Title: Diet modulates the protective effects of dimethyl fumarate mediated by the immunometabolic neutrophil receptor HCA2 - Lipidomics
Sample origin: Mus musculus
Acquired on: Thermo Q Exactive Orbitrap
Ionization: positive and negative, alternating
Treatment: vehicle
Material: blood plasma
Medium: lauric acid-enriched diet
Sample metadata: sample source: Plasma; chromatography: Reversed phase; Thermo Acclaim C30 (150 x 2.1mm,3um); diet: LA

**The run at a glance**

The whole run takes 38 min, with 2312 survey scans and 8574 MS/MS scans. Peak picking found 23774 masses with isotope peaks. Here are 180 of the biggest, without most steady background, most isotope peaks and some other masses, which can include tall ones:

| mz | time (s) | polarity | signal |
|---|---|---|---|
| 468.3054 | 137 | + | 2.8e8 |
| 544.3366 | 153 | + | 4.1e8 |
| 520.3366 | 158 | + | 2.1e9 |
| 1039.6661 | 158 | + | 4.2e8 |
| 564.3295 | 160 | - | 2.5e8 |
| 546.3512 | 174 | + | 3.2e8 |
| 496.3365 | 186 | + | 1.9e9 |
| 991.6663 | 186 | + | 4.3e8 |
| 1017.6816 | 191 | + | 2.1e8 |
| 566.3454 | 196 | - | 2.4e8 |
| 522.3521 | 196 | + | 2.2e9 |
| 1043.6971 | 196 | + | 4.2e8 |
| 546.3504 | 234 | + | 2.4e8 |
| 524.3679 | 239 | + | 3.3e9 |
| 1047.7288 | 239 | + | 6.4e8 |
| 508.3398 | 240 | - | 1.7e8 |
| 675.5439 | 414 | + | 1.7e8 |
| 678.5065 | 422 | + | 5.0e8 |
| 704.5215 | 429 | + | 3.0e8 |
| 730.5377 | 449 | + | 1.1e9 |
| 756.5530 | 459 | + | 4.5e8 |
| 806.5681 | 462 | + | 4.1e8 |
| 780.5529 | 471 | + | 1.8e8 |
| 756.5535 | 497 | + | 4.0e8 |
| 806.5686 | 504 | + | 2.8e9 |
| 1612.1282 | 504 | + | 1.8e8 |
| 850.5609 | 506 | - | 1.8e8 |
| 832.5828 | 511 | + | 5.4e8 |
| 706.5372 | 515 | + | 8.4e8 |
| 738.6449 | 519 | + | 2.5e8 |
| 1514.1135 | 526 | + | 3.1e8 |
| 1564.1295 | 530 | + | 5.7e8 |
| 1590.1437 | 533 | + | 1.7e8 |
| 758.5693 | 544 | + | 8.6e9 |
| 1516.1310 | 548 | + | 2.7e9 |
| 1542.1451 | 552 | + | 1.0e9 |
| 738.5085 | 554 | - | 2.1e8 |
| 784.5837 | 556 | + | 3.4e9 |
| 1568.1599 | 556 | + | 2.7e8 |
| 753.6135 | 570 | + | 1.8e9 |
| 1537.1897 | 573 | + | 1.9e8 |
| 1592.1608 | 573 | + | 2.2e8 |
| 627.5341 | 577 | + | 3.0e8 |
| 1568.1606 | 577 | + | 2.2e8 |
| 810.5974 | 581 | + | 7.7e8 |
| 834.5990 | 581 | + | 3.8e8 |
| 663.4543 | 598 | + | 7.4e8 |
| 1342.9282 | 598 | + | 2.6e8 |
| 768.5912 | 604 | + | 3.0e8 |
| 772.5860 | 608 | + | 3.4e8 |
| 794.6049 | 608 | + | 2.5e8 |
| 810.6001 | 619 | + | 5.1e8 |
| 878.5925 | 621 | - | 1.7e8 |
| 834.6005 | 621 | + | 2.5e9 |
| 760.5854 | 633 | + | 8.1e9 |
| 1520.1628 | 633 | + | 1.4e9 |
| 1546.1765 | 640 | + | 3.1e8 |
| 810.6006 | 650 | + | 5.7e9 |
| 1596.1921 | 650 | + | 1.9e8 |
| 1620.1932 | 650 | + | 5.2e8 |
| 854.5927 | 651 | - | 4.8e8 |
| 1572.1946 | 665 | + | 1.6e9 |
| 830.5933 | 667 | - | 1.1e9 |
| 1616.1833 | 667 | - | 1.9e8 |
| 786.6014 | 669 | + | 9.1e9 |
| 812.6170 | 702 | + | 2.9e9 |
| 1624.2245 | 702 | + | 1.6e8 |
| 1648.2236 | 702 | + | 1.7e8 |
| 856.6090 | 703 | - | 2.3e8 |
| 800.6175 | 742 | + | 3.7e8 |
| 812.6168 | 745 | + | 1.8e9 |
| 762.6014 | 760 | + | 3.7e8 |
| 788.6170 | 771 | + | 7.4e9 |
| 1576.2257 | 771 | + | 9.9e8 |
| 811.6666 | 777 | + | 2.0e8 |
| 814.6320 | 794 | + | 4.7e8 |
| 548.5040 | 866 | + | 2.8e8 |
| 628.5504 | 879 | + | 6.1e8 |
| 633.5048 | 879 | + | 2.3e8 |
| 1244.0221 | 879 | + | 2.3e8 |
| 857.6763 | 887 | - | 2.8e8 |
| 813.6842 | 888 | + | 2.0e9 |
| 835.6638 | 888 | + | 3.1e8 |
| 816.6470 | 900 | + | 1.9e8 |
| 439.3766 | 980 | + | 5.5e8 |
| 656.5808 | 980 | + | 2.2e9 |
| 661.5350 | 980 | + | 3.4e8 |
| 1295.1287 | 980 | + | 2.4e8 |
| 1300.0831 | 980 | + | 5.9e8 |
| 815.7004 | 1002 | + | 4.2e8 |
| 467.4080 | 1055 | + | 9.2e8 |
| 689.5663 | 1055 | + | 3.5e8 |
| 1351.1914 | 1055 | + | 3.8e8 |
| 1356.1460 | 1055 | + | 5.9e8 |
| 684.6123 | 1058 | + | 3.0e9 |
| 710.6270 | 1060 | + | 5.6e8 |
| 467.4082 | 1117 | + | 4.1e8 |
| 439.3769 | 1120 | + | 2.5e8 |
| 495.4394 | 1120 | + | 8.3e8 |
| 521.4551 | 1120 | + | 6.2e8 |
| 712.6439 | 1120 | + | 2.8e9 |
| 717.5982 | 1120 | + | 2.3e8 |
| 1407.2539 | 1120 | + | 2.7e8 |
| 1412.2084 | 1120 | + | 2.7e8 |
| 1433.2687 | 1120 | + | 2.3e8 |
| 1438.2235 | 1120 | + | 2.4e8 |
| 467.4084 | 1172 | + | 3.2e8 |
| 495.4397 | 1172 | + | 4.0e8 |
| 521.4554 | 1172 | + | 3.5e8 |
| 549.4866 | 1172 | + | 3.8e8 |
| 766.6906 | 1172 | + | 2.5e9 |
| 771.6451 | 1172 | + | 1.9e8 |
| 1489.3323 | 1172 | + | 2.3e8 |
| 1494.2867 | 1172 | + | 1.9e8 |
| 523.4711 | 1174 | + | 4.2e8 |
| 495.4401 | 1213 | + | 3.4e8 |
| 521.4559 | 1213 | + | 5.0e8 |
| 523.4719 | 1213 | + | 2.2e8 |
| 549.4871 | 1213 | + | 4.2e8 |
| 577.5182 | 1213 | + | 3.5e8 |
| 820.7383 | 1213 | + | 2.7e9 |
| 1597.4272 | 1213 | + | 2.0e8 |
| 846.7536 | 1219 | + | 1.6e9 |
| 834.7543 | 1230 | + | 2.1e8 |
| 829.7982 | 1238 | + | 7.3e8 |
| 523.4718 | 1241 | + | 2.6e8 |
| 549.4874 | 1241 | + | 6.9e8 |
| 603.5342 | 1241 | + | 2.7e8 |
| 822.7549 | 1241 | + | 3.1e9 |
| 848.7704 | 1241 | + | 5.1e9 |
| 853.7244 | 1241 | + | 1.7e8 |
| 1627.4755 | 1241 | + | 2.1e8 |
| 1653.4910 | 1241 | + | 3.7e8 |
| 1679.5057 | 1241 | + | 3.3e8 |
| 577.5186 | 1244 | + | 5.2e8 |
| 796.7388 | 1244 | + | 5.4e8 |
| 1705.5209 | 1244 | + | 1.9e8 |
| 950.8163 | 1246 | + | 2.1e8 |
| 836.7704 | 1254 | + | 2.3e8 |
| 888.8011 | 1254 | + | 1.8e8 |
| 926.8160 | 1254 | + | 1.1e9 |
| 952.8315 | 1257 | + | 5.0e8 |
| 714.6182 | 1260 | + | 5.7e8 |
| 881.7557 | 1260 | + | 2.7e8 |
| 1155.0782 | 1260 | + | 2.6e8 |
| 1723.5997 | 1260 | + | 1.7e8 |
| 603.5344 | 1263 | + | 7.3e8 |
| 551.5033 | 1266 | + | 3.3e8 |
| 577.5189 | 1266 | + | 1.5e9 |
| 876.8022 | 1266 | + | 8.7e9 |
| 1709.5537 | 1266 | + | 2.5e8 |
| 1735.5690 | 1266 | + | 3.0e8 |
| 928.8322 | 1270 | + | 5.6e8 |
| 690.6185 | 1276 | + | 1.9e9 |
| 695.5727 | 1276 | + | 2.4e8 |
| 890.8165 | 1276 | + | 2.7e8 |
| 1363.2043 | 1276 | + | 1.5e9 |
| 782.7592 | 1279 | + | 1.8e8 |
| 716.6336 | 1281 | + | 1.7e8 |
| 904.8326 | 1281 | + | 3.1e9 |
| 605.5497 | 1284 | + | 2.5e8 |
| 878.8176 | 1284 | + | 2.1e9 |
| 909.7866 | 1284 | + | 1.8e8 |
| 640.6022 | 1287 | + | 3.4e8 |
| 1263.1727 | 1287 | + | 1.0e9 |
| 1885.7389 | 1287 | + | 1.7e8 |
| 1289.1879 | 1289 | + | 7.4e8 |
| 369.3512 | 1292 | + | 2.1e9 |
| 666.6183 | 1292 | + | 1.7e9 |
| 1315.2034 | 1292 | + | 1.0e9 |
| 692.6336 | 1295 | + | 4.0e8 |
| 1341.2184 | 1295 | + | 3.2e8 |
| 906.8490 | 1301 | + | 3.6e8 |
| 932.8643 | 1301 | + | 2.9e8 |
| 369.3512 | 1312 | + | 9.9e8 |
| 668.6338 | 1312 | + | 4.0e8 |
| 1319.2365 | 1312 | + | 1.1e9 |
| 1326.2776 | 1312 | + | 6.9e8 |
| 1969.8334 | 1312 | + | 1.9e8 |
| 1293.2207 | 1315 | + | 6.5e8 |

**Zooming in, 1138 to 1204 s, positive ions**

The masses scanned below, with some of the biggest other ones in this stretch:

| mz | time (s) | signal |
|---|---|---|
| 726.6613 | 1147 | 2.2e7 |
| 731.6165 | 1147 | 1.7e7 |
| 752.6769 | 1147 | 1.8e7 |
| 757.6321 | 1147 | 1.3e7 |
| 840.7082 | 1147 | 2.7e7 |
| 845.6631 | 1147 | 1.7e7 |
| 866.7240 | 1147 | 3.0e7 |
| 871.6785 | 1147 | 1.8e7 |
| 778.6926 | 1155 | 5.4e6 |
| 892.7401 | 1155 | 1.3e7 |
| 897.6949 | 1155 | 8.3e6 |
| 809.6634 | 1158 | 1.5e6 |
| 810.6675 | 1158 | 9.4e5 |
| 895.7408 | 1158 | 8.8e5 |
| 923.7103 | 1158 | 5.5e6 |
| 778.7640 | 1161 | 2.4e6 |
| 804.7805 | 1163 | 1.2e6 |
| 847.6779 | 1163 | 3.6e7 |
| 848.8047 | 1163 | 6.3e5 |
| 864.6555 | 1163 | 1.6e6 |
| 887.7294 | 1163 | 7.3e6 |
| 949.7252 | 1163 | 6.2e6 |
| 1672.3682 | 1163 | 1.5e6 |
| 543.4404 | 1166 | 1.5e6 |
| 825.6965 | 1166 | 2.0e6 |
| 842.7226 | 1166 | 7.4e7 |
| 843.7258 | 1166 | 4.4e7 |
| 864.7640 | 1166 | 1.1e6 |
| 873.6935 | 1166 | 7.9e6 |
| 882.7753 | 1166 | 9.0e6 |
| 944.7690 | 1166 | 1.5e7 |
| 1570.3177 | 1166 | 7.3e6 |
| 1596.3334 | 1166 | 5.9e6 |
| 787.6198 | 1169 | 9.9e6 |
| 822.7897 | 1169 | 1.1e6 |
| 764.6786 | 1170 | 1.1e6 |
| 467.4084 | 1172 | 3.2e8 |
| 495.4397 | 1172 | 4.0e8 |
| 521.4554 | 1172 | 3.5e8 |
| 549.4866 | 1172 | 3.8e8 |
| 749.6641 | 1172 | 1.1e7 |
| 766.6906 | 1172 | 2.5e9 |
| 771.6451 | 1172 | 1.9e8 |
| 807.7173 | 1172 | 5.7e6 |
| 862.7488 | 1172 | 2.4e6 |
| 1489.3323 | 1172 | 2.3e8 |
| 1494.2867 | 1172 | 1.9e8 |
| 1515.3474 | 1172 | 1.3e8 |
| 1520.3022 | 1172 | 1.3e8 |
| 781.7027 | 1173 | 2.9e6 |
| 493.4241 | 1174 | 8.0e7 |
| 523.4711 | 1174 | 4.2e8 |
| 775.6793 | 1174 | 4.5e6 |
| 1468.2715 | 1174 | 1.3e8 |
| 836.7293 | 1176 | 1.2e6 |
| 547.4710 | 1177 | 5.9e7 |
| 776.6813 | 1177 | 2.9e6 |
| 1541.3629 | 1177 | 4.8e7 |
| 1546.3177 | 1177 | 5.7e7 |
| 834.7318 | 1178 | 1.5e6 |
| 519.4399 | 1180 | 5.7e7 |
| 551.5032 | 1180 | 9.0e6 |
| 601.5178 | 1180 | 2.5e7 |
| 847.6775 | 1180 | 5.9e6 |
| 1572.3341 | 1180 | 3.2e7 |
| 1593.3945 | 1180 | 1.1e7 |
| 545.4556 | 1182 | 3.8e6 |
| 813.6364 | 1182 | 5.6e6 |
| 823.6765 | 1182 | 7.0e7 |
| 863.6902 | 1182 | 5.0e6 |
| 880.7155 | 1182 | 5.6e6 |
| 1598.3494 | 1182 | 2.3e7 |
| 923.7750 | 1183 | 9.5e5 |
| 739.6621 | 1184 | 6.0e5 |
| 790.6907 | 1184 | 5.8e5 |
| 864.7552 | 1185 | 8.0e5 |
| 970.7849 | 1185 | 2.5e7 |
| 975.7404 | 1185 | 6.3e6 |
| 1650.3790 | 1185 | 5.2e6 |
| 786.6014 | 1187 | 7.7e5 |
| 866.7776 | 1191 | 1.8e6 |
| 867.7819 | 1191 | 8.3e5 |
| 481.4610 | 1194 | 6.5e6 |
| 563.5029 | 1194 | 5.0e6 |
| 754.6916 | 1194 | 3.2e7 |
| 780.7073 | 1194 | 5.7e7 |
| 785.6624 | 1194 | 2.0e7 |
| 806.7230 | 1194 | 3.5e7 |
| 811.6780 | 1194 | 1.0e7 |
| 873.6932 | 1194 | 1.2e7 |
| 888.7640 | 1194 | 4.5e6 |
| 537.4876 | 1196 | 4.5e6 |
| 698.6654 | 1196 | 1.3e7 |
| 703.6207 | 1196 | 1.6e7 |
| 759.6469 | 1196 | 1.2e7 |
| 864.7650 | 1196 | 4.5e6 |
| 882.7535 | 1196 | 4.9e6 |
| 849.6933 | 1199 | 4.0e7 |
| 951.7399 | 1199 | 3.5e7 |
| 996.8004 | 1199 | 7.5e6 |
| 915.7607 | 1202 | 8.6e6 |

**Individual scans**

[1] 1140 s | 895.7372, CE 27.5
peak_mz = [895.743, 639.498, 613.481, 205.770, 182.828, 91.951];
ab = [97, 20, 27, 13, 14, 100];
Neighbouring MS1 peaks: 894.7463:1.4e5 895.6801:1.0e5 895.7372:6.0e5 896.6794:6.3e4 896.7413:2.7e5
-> The ion is C55H100NaO7+. A better scan would help confirm this.

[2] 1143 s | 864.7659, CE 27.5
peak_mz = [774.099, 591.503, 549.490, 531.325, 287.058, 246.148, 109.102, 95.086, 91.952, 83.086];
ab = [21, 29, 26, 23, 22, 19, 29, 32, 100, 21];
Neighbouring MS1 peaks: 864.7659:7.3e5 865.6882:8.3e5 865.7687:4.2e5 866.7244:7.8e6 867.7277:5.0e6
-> Small ions: 109.102 C8H13+, 95.086 C7H11+, 83.086 C6H11+.

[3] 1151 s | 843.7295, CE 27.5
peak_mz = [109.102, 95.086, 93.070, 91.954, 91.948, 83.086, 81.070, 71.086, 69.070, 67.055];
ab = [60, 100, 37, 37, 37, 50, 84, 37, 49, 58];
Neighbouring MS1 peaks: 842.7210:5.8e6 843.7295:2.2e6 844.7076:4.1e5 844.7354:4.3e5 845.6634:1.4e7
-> The ion is C53H96NO6+. The selected precursor is its M+1 isotope peak.

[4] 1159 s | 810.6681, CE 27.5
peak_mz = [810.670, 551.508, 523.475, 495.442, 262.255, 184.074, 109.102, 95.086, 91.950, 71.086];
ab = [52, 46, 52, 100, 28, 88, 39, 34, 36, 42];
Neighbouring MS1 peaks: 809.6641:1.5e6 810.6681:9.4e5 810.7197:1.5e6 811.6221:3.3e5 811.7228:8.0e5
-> Small ions: 109.102 C8H13+, 95.086 C7H11+, 71.086 C5H11+. The spectrum may be mixed.

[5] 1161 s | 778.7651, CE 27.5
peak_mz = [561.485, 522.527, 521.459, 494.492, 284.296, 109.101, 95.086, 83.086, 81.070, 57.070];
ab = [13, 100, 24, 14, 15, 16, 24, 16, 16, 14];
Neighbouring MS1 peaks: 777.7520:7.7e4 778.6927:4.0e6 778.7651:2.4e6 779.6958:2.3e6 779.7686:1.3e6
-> Tentative composition C50H100NO4+. The spectrum may be mixed.
Fragment ions: 522.527 = C34H68NO2+; 494.492 = C32H64NO2+; 284.296 = C18H38NO+; 109.101 = C8H13+; 95.086 = C7H11+; 83.086 = C6H11+; 81.070 = C6H9+; 57.070 = C4H9+

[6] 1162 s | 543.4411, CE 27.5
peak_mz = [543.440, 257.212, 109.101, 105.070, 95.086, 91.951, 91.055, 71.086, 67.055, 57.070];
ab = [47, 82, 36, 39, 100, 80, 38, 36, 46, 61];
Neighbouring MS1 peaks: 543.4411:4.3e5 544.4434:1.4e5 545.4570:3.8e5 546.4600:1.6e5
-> Small ions: 105.070 C8H9+, 95.086 C7H11+, 91.055 C7H7+, 71.086 C5H11+, 67.055 C5H7+, 57.070 C4H9+.

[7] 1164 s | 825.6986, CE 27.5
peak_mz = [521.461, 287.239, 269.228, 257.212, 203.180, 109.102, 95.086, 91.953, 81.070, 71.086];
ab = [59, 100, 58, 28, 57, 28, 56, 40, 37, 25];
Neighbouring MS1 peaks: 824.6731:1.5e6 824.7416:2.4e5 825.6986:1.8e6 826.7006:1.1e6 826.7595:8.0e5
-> Tentative composition C53H93O6+.
Fragment ions: 521.461 = C33H61O4+; 287.239 = C20H31O+; 269.228 = C20H29+; 257.212 = C15H29O3+; 203.180 = C15H23+; 109.102 = C8H13+; 95.086 = C7H11+; 81.070 = C6H9+; 71.086 = C5H11+

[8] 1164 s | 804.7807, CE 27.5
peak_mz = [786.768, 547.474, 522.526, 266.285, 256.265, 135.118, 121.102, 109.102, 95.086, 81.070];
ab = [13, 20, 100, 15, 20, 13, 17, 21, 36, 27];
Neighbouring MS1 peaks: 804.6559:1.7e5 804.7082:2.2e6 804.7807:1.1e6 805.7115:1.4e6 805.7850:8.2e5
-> Small ions: 135.118 C10H15+, 121.102 C9H13+, 109.102 C8H13+, 95.086 C7H11+, 81.070 C6H9+. The spectrum may be mixed.

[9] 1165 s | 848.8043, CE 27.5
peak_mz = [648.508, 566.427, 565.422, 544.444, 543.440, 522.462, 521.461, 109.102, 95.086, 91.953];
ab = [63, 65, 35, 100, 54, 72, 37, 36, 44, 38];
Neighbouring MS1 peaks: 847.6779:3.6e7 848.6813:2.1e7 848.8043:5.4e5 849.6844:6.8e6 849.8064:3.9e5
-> Small ions: 109.102 C8H13+, 95.086 C7H11+. The spectrum may be mixed.

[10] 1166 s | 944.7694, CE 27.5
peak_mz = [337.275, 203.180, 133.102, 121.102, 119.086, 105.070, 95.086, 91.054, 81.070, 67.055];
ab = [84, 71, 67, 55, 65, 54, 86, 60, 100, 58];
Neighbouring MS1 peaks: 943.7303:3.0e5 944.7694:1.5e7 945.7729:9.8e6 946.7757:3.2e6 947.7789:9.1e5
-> Tentative composition C61H102NO6+.
Fragment ions: 337.275 = C21H37O3+; 203.180 = C15H23+; 133.102 = C10H13+; 121.102 = C9H13+; 119.086 = C9H11+; 105.070 = C8H9+; 95.086 = C7H11+; 91.054 = C7H7+; 81.070 = C6H9+; 67.055 = C5H7+

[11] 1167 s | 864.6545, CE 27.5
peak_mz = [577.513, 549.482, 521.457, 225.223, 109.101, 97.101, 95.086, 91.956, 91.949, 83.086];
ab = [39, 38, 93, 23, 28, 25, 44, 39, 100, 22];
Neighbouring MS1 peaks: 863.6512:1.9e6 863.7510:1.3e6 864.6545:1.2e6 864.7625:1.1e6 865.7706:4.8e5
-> Small ions: 109.101 C8H13+, 97.101 C7H13+, 95.086 C7H11+, 83.086 C6H11+.

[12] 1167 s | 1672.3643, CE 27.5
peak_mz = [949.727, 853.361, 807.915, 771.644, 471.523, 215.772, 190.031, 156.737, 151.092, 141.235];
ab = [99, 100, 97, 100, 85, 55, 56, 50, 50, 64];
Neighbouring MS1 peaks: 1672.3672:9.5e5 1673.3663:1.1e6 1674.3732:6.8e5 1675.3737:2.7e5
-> Tentative composition C106H184NaO12+. This ion alone may not settle the call. Much of the strong signal is not assigned to this ion.

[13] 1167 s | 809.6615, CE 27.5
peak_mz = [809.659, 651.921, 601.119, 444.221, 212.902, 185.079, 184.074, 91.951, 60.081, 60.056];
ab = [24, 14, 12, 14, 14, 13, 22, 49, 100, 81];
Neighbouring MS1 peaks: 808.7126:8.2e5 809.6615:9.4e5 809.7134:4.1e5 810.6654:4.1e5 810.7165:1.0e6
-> Tentative composition C50H90NaO6+. This ion alone may not settle the call. Much of the strong signal is not assigned to this ion.

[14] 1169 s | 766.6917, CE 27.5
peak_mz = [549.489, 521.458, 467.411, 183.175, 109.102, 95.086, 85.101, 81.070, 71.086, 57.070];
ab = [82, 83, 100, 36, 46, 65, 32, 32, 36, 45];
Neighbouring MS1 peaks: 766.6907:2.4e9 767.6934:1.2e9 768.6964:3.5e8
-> [M+NH4]+ of TG 44:1, C47H88O6 (rule-based lipid annotation). Sum composition; the individual chains are not resolved.
Fragment ions: 549.489 = C35H65O4+; 521.458 = C33H61O4+; 467.411 = C29H55O4+; 183.175 = C12H23O+; 109.102 = C8H13+; 95.086 = C7H11+; 85.101 = C6H13+; 81.070 = C6H9+; 71.086 = C5H11+; 57.070 = C4H9+

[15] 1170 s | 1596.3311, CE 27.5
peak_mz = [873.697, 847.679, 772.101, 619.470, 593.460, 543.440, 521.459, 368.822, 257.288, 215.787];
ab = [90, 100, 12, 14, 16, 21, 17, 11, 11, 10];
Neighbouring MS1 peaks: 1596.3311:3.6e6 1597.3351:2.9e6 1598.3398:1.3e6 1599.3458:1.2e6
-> Tentative composition C100H180NaO12+. This ion alone may not settle the call. Much of the strong signal is not assigned to this ion.

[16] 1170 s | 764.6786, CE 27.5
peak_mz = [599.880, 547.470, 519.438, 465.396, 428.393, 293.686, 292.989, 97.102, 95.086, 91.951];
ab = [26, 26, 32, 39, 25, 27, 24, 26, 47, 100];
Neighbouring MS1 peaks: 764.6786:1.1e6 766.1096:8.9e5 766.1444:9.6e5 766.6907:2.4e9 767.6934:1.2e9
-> Tentative composition C47H90NO6+.

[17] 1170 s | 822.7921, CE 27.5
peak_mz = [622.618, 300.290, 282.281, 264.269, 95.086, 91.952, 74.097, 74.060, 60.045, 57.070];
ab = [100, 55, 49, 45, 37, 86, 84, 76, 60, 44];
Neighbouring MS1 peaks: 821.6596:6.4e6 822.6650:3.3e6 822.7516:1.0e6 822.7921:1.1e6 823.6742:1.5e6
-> Tentative composition C52H104NO5+. The spectrum may be mixed.
Fragment ions: 622.618 = C40H80NO3+; 300.290 = C18H38NO2+; 282.281 = C18H36NO+; 264.269 = C18H34N+; 95.086 = C7H11+; 74.097 = C4H12N+; 74.060 = C3H8NO+; 60.045 = C2H6NO+; 57.070 = C4H9+
Structure candidates for C52H103NO5 [M+H]+, most likely first: CCCCCCCCC(CCCCCCCC)OC(=O)CCCCCCCN(CCO)CCCCCCCC(=O)OC(CCCCCCCC)CCCCCCCC (0.18); not listed (0.82)

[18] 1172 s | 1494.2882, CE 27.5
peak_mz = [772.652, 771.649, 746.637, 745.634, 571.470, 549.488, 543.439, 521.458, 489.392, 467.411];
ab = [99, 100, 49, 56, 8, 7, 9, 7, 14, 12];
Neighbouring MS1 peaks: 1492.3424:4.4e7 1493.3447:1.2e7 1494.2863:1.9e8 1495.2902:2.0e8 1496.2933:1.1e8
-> Tentative composition C94H173O12+. This ion alone may not settle the call. Much of the strong signal is not assigned to this ion.

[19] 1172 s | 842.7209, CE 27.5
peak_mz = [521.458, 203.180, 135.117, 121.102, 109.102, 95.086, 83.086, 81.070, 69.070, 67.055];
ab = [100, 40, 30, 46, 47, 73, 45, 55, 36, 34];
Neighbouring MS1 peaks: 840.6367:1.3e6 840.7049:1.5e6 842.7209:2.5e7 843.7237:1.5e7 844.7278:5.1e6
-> Elutes with scan 7, and the two masses fit one molecule, C53H92O6, as [M+H]+ there and [M+NH4]+ here. [M+NH4]+ of TG 50:5, C53H92O6 (rule-based lipid annotation).
Fragment ions: 521.458 = C33H61O4+; 203.180 = C15H23+; 135.117 = C10H15+; 121.102 = C9H13+; 109.102 = C8H13+; 95.086 = C7H11+; 83.086 = C6H11+; 81.070 = C6H9+; 69.070 = C5H9+; 67.055 = C5H7+

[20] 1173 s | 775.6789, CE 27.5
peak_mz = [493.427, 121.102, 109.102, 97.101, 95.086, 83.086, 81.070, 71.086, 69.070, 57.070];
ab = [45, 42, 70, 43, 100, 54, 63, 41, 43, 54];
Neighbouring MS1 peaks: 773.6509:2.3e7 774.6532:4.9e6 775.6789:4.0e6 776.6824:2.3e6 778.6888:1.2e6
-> C49H91O6+; most likely C49H90O6 as [M+H]+. No structure assigned. Likely class: Glycerolipids.
Fragment ions: 493.427 = C31H57O4+; 121.102 = C9H13+; 109.102 = C8H13+; 97.101 = C7H13+; 95.086 = C7H11+; 83.086 = C6H11+; 81.070 = C6H9+; 71.086 = C5H11+; 69.070 = C5H9+; 57.070 = C4H9+

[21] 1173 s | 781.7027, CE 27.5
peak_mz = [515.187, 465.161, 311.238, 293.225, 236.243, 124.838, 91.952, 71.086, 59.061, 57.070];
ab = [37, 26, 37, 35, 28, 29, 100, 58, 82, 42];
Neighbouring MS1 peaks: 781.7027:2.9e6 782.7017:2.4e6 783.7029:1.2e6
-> Small ions: 71.086 C5H11+, 59.061 C2H7N2+, 57.070 C4H9+.

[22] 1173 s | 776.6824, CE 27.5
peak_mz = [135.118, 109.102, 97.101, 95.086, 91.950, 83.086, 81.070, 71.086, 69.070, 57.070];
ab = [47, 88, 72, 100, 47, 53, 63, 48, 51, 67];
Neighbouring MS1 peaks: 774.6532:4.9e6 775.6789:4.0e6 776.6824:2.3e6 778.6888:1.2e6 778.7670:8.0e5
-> Tentative composition C49H91O6+.

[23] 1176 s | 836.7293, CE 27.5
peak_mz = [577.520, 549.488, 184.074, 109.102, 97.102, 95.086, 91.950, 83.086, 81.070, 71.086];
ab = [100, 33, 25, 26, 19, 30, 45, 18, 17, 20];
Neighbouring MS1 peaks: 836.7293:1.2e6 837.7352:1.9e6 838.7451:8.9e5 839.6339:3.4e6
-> Small ions: 109.102 C8H13+, 97.102 C7H13+, 95.086 C7H11+, 83.086 C6H11+, 81.070 C6H9+, 71.086 C5H11+.

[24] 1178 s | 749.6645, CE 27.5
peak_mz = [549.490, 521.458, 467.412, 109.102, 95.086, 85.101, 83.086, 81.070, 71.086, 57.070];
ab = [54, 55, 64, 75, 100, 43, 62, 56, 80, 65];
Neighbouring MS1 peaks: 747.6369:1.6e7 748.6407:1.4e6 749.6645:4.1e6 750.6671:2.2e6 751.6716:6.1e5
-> Comes out with scan 14, and together they fit one molecule, C47H88O6, as [M+NH4]+ there and [M+H]+ here. So this ion is probably C47H89O6+.
Fragment ions: 549.490 = C35H65O4+; 521.458 = C33H61O4+; 467.412 = C29H55O4+; 109.102 = C8H13+; 95.086 = C7H11+; 85.101 = C6H13+; 83.086 = C6H11+; 81.070 = C6H9+; 71.086 = C5H11+; 57.070 = C4H9+

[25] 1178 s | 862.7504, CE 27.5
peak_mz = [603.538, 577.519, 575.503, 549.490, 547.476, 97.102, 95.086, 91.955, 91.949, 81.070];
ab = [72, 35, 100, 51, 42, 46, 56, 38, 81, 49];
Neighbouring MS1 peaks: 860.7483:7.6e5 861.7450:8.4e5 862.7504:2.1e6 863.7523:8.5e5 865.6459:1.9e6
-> Tentative composition C53H100NO7+.
Fragment ions: 603.538 = C39H71O4+; 577.519 = C37H69O4+; 575.503 = C37H67O4+; 549.490 = C35H65O4+; 547.476 = C35H63O4+; 97.102 = C7H13+; 95.086 = C7H11+; 81.070 = C6H9+

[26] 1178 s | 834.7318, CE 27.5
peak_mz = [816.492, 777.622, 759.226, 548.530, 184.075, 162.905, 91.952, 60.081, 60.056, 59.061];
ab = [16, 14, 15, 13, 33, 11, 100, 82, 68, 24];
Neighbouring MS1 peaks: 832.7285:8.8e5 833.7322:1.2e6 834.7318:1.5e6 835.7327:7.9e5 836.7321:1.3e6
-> Small ions: 60.081 C3H10N+, 59.061 C2H7N2+.

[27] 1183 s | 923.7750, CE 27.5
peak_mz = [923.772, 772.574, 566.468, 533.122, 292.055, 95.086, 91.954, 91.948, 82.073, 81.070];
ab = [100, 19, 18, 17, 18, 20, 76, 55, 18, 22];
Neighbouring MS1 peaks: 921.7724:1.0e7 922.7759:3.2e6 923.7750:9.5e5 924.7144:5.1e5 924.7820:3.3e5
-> Small ions: 95.086 C7H11+, 81.070 C6H9+.

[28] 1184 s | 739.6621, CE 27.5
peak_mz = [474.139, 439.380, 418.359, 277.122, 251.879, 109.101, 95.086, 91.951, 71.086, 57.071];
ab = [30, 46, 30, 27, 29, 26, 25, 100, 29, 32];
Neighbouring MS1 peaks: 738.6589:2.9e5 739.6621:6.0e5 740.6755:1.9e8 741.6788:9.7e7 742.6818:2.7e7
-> Small ions: 109.101 C8H13+, 95.086 C7H11+, 71.086 C5H11+, 57.071 C4H9+.

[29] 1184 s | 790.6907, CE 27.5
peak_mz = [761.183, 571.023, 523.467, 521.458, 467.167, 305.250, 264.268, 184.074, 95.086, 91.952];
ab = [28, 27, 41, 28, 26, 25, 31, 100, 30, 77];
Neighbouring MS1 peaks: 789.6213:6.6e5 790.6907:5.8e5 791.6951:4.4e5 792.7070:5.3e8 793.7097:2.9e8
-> Small ions: 95.086 C7H11+.

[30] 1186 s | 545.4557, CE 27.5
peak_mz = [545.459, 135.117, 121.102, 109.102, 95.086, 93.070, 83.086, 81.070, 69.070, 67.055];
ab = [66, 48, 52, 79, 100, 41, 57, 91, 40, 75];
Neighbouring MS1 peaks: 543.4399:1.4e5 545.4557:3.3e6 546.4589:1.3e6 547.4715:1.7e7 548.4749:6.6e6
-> The ion is C33H62NaO4+. This ion alone may not settle the call.
Fragment ions: 545.459 = C33H62NaO4+ (precursor); 135.117 = C10H15+; 121.102 = C9H13+; 109.102 = C8H13+; 95.086 = C7H11+; 93.070 = C7H9+; 83.086 = C6H11+; 81.070 = C6H9+; 69.070 = C5H9+; 67.055 = C5H7+

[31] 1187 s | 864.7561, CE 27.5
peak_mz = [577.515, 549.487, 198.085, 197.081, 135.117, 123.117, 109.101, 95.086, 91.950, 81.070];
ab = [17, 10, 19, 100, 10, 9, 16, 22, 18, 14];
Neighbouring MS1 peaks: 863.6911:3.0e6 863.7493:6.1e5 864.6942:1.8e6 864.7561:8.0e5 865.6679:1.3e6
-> Small ions: 135.117 C10H15+, 123.117 C9H15+, 109.101 C8H13+, 95.086 C7H11+, 81.070 C6H9+. The spectrum may be mixed.

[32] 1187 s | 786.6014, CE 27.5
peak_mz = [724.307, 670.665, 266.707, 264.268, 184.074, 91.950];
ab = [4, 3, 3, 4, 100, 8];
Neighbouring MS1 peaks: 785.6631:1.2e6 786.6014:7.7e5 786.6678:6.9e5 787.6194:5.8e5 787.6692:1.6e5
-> Tentative composition C44H85NO8P+. The spectrum may be mixed.
Fragment ions: 184.074 = C5H15NO4P+

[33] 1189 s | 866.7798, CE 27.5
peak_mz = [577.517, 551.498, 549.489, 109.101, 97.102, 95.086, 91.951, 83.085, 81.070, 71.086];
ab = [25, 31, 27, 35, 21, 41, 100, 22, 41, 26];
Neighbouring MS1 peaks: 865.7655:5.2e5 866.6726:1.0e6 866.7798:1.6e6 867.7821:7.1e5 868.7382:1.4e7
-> Tentative composition C53H104NO7+. The call may need more than this one scan.
Fragment ions: 577.517 = C37H69O4+; 549.489 = C35H65O4+; 109.101 = C8H13+; 97.102 = C7H13+; 95.086 = C7H11+; 83.085 = C6H11+; 81.070 = C6H9+; 71.086 = C5H11+

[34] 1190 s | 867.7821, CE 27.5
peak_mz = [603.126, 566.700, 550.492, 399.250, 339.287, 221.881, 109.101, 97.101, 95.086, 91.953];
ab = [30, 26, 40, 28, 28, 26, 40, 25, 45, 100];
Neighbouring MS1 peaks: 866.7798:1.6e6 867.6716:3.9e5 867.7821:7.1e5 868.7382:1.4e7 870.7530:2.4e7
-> Small ions: 109.101 C8H13+, 97.101 C7H13+, 95.086 C7H11+.

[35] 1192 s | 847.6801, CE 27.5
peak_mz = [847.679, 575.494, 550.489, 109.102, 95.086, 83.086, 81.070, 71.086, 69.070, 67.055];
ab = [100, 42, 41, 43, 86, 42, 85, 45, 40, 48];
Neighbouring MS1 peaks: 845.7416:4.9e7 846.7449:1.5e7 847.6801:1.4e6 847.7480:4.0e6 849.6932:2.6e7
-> Tentative composition C53H92NaO6+.
Fragment ions: 847.679 = C53H92NaO6+ (precursor); 109.102 = C8H13+; 95.086 = C7H11+; 83.086 = C6H11+; 81.070 = C6H9+; 71.086 = C5H11+; 69.070 = C5H9+; 67.055 = C5H7+

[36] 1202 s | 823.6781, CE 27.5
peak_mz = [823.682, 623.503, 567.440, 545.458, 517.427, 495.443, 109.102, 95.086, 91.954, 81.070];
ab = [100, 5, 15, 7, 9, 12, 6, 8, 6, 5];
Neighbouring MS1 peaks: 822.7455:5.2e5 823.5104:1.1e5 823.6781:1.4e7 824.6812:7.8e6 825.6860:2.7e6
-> Tentative composition C53H91O6+.
Fragment ions: 823.682 = C53H91O6+ (precursor); 623.503 = C41H67O4+; 567.440 = C37H59O4+; 545.458 = C35H61O4+; 517.427 = C33H57O4+; 495.443 = C31H59O4+; 109.102 = C8H13+; 95.086 = C7H11+; 81.070 = C6H9+

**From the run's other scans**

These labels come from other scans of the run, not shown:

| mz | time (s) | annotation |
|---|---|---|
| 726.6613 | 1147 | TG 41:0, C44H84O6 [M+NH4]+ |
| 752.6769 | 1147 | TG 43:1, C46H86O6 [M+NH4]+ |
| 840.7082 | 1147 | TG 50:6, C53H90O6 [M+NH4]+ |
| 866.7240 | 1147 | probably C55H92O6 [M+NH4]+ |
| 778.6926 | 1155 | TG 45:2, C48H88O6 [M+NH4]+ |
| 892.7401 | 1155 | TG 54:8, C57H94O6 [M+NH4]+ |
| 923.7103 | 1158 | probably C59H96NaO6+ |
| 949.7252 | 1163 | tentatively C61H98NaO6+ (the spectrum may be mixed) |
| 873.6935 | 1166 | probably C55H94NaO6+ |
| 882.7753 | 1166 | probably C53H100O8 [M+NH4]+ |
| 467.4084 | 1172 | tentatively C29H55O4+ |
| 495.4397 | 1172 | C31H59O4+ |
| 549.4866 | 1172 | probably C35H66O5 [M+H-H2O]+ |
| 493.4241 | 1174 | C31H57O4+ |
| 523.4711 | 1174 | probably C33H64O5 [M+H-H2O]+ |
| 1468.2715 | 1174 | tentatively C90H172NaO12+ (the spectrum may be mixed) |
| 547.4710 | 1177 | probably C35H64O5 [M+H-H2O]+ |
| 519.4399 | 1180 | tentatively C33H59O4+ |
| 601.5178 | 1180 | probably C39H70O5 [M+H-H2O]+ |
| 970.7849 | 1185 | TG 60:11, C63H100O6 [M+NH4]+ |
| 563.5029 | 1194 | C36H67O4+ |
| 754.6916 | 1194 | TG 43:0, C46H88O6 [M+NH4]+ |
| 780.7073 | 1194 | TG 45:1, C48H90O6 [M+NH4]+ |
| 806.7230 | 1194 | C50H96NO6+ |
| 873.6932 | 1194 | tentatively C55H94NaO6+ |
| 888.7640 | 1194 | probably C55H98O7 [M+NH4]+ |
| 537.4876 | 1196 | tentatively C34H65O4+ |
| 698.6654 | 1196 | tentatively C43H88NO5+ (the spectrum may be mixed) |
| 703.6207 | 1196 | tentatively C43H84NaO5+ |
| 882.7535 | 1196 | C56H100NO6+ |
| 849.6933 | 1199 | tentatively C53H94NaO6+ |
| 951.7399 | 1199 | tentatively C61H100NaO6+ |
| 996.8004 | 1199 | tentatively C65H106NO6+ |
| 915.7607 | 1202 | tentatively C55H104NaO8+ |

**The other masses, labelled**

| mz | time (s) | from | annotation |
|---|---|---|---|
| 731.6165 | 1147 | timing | probably [M+Na]+ of the molecule that gives 726.6613 (TG 41:0) |
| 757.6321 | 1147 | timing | probably [M+Na]+ of the molecule that gives 752.6769 (TG 43:1) |
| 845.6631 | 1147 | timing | probably [M+Na]+ of the molecule that gives 840.7082 (TG 50:6) |
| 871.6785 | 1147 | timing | probably [M+Na]+ of the molecule that gives 866.7240 (C55H92O6) |
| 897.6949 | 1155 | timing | probably [M+Na]+ of the molecule that gives 892.7401 (TG 54:8) |
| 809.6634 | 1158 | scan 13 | tentatively C50H90NaO6+ (the spectrum may be mixed) |
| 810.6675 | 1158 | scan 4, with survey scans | probably an isotope peak of 809.6634 |
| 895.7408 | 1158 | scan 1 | probably C55H100NaO7+ |
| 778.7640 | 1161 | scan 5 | tentatively C50H100NO4+ (the spectrum may be mixed) |
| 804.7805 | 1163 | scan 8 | no label |
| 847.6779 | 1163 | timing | probably [M+Na]+ of the molecule that gives 842.7226 (TG 50:5) |
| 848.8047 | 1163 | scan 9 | no label |
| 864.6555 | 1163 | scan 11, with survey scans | probably an isotope peak of 863.6521 |
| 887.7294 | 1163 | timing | probably [M+Na]+ of the molecule that gives 882.7753 (C53H100O8) |
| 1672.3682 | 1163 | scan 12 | tentatively C106H184NaO12+ (the spectrum may be mixed) |
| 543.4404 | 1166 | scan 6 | no label |
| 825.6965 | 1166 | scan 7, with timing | probably [M+H]+ of the molecule that gives 842.7226 (TG 50:5) |
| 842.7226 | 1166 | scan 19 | TG 50:5, C53H92O6 [M+NH4]+ |
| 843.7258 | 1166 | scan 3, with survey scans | probably an isotope peak of 842.7226 |
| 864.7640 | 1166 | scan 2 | no label |
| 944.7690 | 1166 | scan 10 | tentatively C61H102NO6+ |
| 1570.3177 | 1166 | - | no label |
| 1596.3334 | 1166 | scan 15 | tentatively C100H180NaO12+ (the spectrum may be mixed) |
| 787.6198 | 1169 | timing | probably [M+K]+ of the molecule that gives 766.6906 (TG 44:1) |
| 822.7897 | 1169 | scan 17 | tentatively C52H104NO5+ (the spectrum may be mixed) |
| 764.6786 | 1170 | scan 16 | tentatively C47H90NO6+ |
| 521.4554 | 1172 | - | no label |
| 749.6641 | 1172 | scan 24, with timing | probably [M+H]+ of the molecule that gives 766.6906 (TG 44:1) |
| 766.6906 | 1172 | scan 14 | TG 44:1, C47H88O6 [M+NH4]+ |
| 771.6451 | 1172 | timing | probably [M+Na]+ of the molecule that gives 766.6906 (TG 44:1) |
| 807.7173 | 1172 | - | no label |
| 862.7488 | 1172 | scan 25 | tentatively C53H100NO7+ |
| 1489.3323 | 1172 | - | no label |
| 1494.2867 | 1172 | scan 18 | tentatively C94H173O12+ (the spectrum may be mixed) |
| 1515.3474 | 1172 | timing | probably [2M+NH4]+ of the molecule that gives 766.6906 (TG 44:1) |
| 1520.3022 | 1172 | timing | probably [2M+Na]+ of the molecule that gives 766.6906 (TG 44:1) |
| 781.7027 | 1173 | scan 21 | no label |
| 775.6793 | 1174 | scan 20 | probably C49H90O6 [M+H]+ |
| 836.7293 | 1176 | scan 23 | no label |
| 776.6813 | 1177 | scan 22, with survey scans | probably an isotope peak of 775.6793 |
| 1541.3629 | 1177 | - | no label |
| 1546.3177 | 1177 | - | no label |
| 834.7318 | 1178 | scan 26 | no label |
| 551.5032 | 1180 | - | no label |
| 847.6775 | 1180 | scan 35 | tentatively C53H92NaO6+ |
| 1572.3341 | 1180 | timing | probably [2M+Na]+ of the molecule that gives 775.6793 (C49H90O6) |
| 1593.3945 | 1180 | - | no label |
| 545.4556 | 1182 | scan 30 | probably C33H62NaO4+ |
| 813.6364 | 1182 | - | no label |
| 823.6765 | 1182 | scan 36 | tentatively C53H91O6+ |
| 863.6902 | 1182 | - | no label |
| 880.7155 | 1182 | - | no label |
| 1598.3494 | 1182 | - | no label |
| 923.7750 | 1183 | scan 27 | no label |
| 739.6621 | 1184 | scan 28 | no label |
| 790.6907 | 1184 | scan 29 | no label |
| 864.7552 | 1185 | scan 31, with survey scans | probably an isotope peak of 862.7488 |
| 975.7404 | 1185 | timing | probably [M+Na]+ of the molecule that gives 970.7849 (TG 60:11) |
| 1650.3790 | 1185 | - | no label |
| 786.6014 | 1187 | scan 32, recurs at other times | tentatively C44H85NO8P+ (the spectrum may be mixed) (perhaps background, or a peak's tail) |
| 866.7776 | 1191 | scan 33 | tentatively C53H104NO7+ |
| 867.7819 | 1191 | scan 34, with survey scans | probably an isotope peak of 866.7776 |
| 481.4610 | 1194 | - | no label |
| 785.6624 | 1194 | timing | probably [M+Na]+ of the molecule that gives 780.7073 (TG 45:1) |
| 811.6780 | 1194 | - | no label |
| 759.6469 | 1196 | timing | probably [M+Na]+ of the molecule that gives 754.6916 (TG 43:0) |
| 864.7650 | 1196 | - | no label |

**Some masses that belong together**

- At 1147 s, 2 masses probably come from one molecule, TG 50:6 (C53H90O6): 840.7082 [M+NH4]+ and 845.6631 [M+Na]+.
- At 1147 s, 2 masses probably come from one molecule, TG 41:0 (C44H84O6): 726.6613 [M+NH4]+ and 731.6165 [M+Na]+.
- At 1147 s, 2 masses probably come from one molecule, TG 43:1 (C46H86O6): 752.6769 [M+NH4]+ and 757.6321 [M+Na]+.
- At 1147 s, 2 masses probably come from one molecule, C55H92O6: 866.7240 [M+NH4]+ and 871.6785 [M+Na]+.
- At 1155 s, 2 masses probably come from one molecule, TG 54:8 (C57H94O6): 892.7401 [M+NH4]+ and 897.6949 [M+Na]+.
- At 1166 s, 3 masses probably come from one molecule, TG 50:5 (C53H92O6): 842.7226 [M+NH4]+, 825.6965 [M+H]+ and 847.6779 [M+Na]+.
- At 1166 s, 2 masses probably come from one molecule, C53H100O8: 882.7753 [M+NH4]+ and 887.7294 [M+Na]+.
- At 1172 s, 6 masses probably come from one molecule, TG 44:1 (C47H88O6): 766.6906 [M+NH4]+, 749.6641 [M+H]+, 771.6451 [M+Na]+, 787.6198 [M+K]+, 1520.3022 [2M+Na]+ and 1515.3474 [2M+NH4]+.
- At 1174 s, 2 masses probably come from one molecule, C49H90O6: 775.6793 [M+H]+ and 1572.3341 [2M+Na]+.
- At 1185 s, 2 masses probably come from one molecule, TG 60:11 (C63H100O6): 970.7849 [M+NH4]+ and 975.7404 [M+Na]+.
- At 1194 s, 2 masses probably come from one molecule, TG 45:1 (C48H90O6): 780.7073 [M+NH4]+ and 785.6624 [M+Na]+.
- At 1194 s, 2 masses probably come from one molecule, TG 43:0 (C46H88O6): 754.6916 [M+NH4]+ and 759.6469 [M+Na]+.